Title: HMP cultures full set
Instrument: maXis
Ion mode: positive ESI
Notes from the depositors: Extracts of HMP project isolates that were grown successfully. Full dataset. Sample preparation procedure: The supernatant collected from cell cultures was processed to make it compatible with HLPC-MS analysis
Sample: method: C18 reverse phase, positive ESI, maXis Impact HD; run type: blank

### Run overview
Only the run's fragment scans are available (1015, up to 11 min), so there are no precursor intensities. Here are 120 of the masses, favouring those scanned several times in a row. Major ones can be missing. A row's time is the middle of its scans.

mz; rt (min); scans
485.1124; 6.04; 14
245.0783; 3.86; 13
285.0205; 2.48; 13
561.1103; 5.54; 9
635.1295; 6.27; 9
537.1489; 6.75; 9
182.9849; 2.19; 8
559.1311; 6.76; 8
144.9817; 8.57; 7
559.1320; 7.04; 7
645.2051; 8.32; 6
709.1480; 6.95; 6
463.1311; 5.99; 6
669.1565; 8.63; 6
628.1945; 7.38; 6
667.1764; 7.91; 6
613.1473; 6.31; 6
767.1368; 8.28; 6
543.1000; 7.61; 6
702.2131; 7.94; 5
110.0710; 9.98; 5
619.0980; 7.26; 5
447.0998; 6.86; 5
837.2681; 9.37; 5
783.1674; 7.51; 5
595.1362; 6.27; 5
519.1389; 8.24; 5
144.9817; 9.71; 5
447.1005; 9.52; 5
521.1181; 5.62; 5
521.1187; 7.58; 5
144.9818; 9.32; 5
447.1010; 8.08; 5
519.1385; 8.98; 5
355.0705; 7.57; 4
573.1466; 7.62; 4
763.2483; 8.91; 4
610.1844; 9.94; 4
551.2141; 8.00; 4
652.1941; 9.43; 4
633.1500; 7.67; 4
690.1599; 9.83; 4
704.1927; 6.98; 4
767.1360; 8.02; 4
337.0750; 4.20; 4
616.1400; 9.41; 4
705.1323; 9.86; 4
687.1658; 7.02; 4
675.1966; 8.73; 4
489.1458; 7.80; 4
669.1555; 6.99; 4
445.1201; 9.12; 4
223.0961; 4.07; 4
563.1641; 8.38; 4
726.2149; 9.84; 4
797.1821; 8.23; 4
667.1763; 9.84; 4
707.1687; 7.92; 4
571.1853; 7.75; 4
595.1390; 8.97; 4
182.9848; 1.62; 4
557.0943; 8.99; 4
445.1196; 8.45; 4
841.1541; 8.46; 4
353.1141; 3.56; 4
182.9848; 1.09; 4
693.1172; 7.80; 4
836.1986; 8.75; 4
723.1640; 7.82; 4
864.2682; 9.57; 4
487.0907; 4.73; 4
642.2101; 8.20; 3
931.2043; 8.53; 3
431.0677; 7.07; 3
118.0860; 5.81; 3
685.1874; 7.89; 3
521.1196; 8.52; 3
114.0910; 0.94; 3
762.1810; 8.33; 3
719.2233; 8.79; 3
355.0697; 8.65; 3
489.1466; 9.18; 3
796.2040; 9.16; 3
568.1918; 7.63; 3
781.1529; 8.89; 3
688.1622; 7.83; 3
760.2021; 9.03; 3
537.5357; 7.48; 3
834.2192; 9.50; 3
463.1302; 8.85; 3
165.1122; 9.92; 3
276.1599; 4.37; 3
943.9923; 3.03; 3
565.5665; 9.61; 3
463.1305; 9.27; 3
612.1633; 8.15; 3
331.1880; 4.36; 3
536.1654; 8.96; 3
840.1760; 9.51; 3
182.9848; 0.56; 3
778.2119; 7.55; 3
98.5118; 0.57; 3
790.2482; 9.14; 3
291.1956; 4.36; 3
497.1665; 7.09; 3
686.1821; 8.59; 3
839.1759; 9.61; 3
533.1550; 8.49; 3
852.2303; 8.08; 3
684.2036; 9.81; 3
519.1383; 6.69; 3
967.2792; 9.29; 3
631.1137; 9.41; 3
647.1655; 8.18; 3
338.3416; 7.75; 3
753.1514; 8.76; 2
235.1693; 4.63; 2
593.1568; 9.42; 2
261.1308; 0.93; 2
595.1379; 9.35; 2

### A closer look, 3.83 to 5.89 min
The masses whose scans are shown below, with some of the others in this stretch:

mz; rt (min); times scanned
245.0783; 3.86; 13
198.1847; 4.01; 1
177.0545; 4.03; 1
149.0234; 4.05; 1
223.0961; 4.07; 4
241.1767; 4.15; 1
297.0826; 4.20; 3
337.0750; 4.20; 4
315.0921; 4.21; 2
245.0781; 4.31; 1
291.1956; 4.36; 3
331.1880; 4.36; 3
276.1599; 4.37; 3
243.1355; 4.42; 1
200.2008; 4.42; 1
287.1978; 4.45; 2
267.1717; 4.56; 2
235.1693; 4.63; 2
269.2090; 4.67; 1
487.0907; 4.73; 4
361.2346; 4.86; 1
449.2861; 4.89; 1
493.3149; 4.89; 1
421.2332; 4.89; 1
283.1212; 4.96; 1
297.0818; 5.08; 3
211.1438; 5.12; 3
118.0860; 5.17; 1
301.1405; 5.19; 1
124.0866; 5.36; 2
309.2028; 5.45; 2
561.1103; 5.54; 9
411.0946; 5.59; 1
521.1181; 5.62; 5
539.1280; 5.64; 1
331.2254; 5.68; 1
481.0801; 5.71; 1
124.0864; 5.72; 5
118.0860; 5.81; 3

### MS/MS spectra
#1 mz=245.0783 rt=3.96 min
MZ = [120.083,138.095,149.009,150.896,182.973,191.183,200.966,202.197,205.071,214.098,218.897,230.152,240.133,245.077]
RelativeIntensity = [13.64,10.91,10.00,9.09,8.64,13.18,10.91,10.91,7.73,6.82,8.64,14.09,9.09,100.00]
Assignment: Best ion formula, uncertain: C12H14NaO4+. A better scan would help confirm this.

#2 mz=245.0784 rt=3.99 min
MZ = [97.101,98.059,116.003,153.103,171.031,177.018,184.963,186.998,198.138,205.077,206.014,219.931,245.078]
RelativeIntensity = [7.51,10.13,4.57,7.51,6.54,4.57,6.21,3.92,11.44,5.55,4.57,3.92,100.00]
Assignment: Best ion formula, uncertain: C12H14NaO4+. A better scan would help confirm this.

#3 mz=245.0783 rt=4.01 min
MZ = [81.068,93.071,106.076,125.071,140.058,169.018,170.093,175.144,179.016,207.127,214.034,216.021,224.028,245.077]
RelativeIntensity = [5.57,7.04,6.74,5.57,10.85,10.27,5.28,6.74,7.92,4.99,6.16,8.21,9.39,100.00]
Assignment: Best ion formula, uncertain: C12H14NaO4+. A better scan would help confirm this.

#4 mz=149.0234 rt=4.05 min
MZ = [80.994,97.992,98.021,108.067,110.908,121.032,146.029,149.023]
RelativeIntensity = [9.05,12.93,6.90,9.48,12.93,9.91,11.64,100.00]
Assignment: Best ion formula, uncertain: C8H5O3+.

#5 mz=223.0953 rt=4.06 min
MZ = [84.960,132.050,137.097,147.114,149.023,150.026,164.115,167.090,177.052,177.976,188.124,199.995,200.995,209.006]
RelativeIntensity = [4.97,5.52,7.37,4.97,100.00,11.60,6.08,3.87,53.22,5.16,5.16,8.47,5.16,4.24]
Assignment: [M+H]+ of C12H14O4; best candidate, uncertain: Diethyl phthalate, CCOC(=O)c1ccccc1C(=O)OCC. A better scan would help confirm this.
Possible structures for C12H14O4 [M+H]+ (probability): Diethyl phthalate, CCOC(=O)c1ccccc1C(=O)OCC: 0.54; none of these: 0.46
Peak formulas, by exact mass: 149.023 C8H5O3+ (C4H10O lost)

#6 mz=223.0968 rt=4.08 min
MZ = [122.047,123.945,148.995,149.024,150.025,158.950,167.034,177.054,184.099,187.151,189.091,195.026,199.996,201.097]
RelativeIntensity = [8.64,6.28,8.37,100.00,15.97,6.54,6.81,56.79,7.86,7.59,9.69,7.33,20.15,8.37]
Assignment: [M+H]+ of C12H14O4; best candidate, uncertain: Diethyl phthalate, CCOC(=O)c1ccccc1C(=O)OCC.
Possible structures for C12H14O4 [M+H]+ (probability): Diethyl phthalate, CCOC(=O)c1ccccc1C(=O)OCC: 0.58; none of these: 0.42
Peak formulas, by exact mass: 149.024 C8H5O3+ (C4H10O lost); 167.034 C8H7O4+ (C4H8 lost); 177.054 C10H9O3+ (C2H6O lost)

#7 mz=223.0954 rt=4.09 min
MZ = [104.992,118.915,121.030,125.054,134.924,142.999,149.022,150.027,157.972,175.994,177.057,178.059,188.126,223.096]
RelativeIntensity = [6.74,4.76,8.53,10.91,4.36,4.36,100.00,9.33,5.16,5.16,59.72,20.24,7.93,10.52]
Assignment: [M+H]+ of C12H14O4, probably Diethyl phthalate, CCOC(=O)c1ccccc1C(=O)OCC. A better scan would help confirm this.
Possible structures for C12H14O4 [M+H]+ (probability): Diethyl phthalate, CCOC(=O)c1ccccc1C(=O)OCC: 0.77; none of these: 0.23
Peak formulas, by exact mass: 149.022 C8H5O3+ (C4H10O lost); 223.096 C12H15O4+ precursor

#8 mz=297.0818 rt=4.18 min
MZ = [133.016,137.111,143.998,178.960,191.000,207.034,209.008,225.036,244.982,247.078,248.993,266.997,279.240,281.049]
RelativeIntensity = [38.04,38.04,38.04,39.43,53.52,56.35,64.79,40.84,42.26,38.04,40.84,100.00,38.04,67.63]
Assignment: Reads as siloxane background ion.

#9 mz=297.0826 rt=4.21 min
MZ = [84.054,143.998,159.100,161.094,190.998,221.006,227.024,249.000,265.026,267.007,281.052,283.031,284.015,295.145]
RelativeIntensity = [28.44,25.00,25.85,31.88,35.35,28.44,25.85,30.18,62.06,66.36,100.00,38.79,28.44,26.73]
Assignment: Reads as siloxane background ion.

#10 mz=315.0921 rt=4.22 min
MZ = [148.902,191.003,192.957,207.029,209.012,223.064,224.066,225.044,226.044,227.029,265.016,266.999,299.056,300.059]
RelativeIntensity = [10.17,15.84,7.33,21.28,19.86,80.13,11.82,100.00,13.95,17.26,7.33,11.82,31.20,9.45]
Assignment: Reads as siloxane background ion. A better scan would help confirm this.

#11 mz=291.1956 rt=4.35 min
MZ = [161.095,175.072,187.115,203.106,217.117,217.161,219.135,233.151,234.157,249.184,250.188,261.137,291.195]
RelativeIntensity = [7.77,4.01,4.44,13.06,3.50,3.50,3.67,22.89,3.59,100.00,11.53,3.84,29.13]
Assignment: C18H27O3+; most likely C18H26O3 as [M+H]+. No structure assigned. A better scan would help confirm this.
Peak formulas, by exact mass: 161.095 C11H13O+; 203.106 C13H15O2+ (C5H12O lost); 249.184 C16H25O2+ (C2H2O lost); 291.195 C18H27O3+ precursor

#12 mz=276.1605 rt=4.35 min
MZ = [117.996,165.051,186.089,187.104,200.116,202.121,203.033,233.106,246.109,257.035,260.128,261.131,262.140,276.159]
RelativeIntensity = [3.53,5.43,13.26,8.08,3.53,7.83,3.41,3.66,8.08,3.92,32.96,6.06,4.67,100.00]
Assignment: Best ion formula, uncertain: C16H22NO3+.

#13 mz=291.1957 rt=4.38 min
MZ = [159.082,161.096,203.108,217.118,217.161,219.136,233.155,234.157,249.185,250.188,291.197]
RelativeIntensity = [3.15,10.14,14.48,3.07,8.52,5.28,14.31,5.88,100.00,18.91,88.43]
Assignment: C18H27O3+; most likely C18H26O3 as [M+H]+. No structure assigned. A better scan would help confirm this.
Peak formulas, by exact mass: 161.096 C11H13O+; 203.108 C13H15O2+ (C5H12O lost); 249.185 C16H25O2+ (C2H2O lost); 291.197 C18H27O3+ precursor

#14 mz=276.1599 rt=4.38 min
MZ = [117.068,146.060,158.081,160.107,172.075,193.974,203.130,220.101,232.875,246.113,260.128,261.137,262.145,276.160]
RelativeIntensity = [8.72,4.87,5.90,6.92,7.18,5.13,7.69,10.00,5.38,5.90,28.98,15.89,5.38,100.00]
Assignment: C16H22NO3+; most likely C16H21NO3 as [M+H]+. No structure assigned.
Peak formulas, by exact mass: 117.068 C9H9+; 146.060 C9H8NO+; 158.081 C7H12NO3+; 172.075 C11H10NO+; 203.130 C13H17NO+•; 246.113 C14H16NO3+ (C2H6 lost); 260.128 C15H18NO3+ (CH4 lost); 276.160 C16H22NO3+ precursor

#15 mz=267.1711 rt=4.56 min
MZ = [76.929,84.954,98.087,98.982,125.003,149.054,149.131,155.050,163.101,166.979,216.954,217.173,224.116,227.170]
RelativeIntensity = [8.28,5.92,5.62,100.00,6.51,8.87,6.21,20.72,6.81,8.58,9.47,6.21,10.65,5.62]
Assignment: C12H28O4P+; most likely C12H27O4P as [M+H]+. No structure assigned. Some main peaks are unassigned, so the spectrum may be mixed.

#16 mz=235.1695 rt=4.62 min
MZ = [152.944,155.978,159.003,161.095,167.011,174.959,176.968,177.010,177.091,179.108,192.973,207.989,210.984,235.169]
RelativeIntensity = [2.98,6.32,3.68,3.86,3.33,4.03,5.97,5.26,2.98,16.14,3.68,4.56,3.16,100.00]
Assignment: Best ion formula, uncertain: C15H23O2+.

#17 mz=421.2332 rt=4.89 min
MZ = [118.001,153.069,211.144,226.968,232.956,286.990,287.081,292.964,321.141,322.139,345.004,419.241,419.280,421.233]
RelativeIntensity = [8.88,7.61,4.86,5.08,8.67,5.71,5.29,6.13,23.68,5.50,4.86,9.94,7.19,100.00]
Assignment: Composition C18H39NaO7P+; not identified further. A better scan would help confirm this.

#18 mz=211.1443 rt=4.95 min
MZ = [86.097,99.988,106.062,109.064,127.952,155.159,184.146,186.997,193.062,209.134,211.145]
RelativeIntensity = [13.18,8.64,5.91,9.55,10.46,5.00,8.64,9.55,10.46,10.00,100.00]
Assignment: C11H19N2O2+; most likely C11H18N2O2 as [M+H]+. No structure assigned.

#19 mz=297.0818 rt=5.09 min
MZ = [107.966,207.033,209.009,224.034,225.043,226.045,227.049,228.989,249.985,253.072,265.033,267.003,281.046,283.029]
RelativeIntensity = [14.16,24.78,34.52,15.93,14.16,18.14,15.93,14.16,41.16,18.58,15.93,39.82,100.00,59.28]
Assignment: Best ion formula, uncertain: C12H13F3N2NaO2+. Some main peaks are unassigned, so the spectrum may be mixed.

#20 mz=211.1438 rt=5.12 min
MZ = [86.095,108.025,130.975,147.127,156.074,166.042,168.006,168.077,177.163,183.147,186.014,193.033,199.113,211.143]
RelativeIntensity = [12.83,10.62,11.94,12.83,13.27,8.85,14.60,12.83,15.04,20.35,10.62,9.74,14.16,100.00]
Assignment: C11H19N2O2+; most likely C11H18N2O2 as [M+H]+. No structure assigned. Some main peaks are unassigned, so the spectrum may be mixed.

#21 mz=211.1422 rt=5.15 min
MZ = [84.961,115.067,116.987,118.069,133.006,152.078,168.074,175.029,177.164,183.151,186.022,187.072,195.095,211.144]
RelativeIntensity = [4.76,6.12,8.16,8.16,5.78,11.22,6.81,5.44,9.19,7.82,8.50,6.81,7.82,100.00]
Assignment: Composition C11H19N2O2+; not identified further. A better scan would help confirm this.

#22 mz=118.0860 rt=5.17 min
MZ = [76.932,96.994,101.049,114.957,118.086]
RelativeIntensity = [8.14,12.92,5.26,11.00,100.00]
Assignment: Composition C5H12NO2+; not identified further.

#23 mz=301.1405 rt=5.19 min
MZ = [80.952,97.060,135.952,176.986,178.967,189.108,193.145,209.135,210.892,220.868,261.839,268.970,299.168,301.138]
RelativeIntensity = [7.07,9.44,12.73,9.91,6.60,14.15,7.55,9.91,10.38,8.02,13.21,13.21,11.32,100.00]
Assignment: Best ion formula, uncertain: C16H22NaO4+. A better scan would help confirm this.

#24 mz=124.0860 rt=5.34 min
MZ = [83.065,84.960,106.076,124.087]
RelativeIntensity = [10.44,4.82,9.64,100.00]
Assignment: Best ion formula, uncertain: C6H10N3+. A better scan would help confirm this.

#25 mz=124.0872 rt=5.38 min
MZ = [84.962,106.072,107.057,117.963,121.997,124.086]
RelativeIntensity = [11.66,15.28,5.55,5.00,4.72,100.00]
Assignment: Best ion formula, uncertain: C6H10N3+.

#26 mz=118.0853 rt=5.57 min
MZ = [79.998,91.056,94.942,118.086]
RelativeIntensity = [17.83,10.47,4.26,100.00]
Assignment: Composition C5H12NO2+; not identified further. A better scan would help confirm this.

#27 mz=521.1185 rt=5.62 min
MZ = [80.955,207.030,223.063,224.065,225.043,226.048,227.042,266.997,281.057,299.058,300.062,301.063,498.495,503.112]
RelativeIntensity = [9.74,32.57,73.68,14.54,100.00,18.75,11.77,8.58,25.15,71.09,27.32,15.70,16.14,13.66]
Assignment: Reads as siloxane background ion.

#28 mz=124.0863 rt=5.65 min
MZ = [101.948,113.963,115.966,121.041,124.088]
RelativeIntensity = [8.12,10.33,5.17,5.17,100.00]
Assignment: Best ion formula, uncertain: C6H10N3+.

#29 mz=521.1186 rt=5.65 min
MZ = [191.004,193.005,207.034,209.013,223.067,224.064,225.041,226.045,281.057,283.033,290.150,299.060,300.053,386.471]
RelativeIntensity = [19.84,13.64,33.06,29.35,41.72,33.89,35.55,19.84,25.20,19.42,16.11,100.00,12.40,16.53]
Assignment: Reads as siloxane background ion. A better scan would help confirm this.

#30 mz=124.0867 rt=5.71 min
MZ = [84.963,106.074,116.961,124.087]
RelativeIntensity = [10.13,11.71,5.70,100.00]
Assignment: Best ion formula, uncertain: C6H10N3+.

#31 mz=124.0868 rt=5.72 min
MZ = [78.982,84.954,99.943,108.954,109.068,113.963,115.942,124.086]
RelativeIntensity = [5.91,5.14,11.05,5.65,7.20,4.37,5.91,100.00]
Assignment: Composition C6H10N3+; not identified further. A better scan would help confirm this.

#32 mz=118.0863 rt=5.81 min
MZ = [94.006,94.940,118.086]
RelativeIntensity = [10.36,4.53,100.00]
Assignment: Best ion formula, uncertain: C5H12NO2+. A better scan would help confirm this.

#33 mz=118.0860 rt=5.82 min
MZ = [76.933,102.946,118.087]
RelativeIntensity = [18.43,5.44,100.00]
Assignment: Best ion formula, uncertain: C5H12NO2+. A better scan would help confirm this.

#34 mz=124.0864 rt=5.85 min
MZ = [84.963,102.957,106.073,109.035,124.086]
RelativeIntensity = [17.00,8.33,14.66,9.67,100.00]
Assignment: Best ion formula, uncertain: C6H10N3+.

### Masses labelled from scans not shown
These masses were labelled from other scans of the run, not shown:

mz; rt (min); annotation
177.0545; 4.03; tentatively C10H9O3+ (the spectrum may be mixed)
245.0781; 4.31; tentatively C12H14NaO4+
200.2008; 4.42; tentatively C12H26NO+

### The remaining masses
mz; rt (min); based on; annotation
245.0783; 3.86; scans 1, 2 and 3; tentatively C12H14NaO4+
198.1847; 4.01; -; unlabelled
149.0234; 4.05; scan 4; tentatively C8H5O3+
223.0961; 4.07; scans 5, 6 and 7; likely Diethyl phthalate, C12H14O4 [M+H]+, usually a lab contaminant
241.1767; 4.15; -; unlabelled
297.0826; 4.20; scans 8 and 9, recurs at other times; probably a siloxane background ion (perhaps background, or a peak's tail)
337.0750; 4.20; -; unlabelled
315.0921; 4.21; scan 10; probably a siloxane background ion
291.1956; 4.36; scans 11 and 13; probably C18H26O3 [M+H]+
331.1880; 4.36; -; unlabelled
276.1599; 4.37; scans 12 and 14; probably C16H21NO3 [M+H]+
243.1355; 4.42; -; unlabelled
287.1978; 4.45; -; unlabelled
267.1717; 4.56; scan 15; probably C12H27O4P [M+H]+ (the spectrum may be mixed)
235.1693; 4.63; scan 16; tentatively C15H23O2+
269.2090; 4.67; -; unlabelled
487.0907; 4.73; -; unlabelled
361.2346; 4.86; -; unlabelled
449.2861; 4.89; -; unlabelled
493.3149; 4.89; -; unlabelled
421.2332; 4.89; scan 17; probably C18H39NaO7P+
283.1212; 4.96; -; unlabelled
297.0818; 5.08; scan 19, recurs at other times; tentatively C12H13F3N2NaO2+ (the spectrum may be mixed) (perhaps background, or a peak's tail)
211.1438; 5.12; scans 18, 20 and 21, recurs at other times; probably C11H18N2O2 [M+H]+ (perhaps background, or a peak's tail)
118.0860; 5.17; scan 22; probably C5H12NO2+
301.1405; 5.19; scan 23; tentatively C16H22NaO4+
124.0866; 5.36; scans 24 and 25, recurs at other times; tentatively C6H10N3+ (perhaps background, or a peak's tail)
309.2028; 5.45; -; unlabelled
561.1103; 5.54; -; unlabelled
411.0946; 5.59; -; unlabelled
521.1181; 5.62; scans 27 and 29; probably a siloxane background ion
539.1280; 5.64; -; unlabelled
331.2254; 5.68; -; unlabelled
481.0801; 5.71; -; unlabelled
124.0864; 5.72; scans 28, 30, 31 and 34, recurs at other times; tentatively C6H10N3+ (perhaps background, or a peak's tail)
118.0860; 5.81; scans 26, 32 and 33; probably C5H12NO2+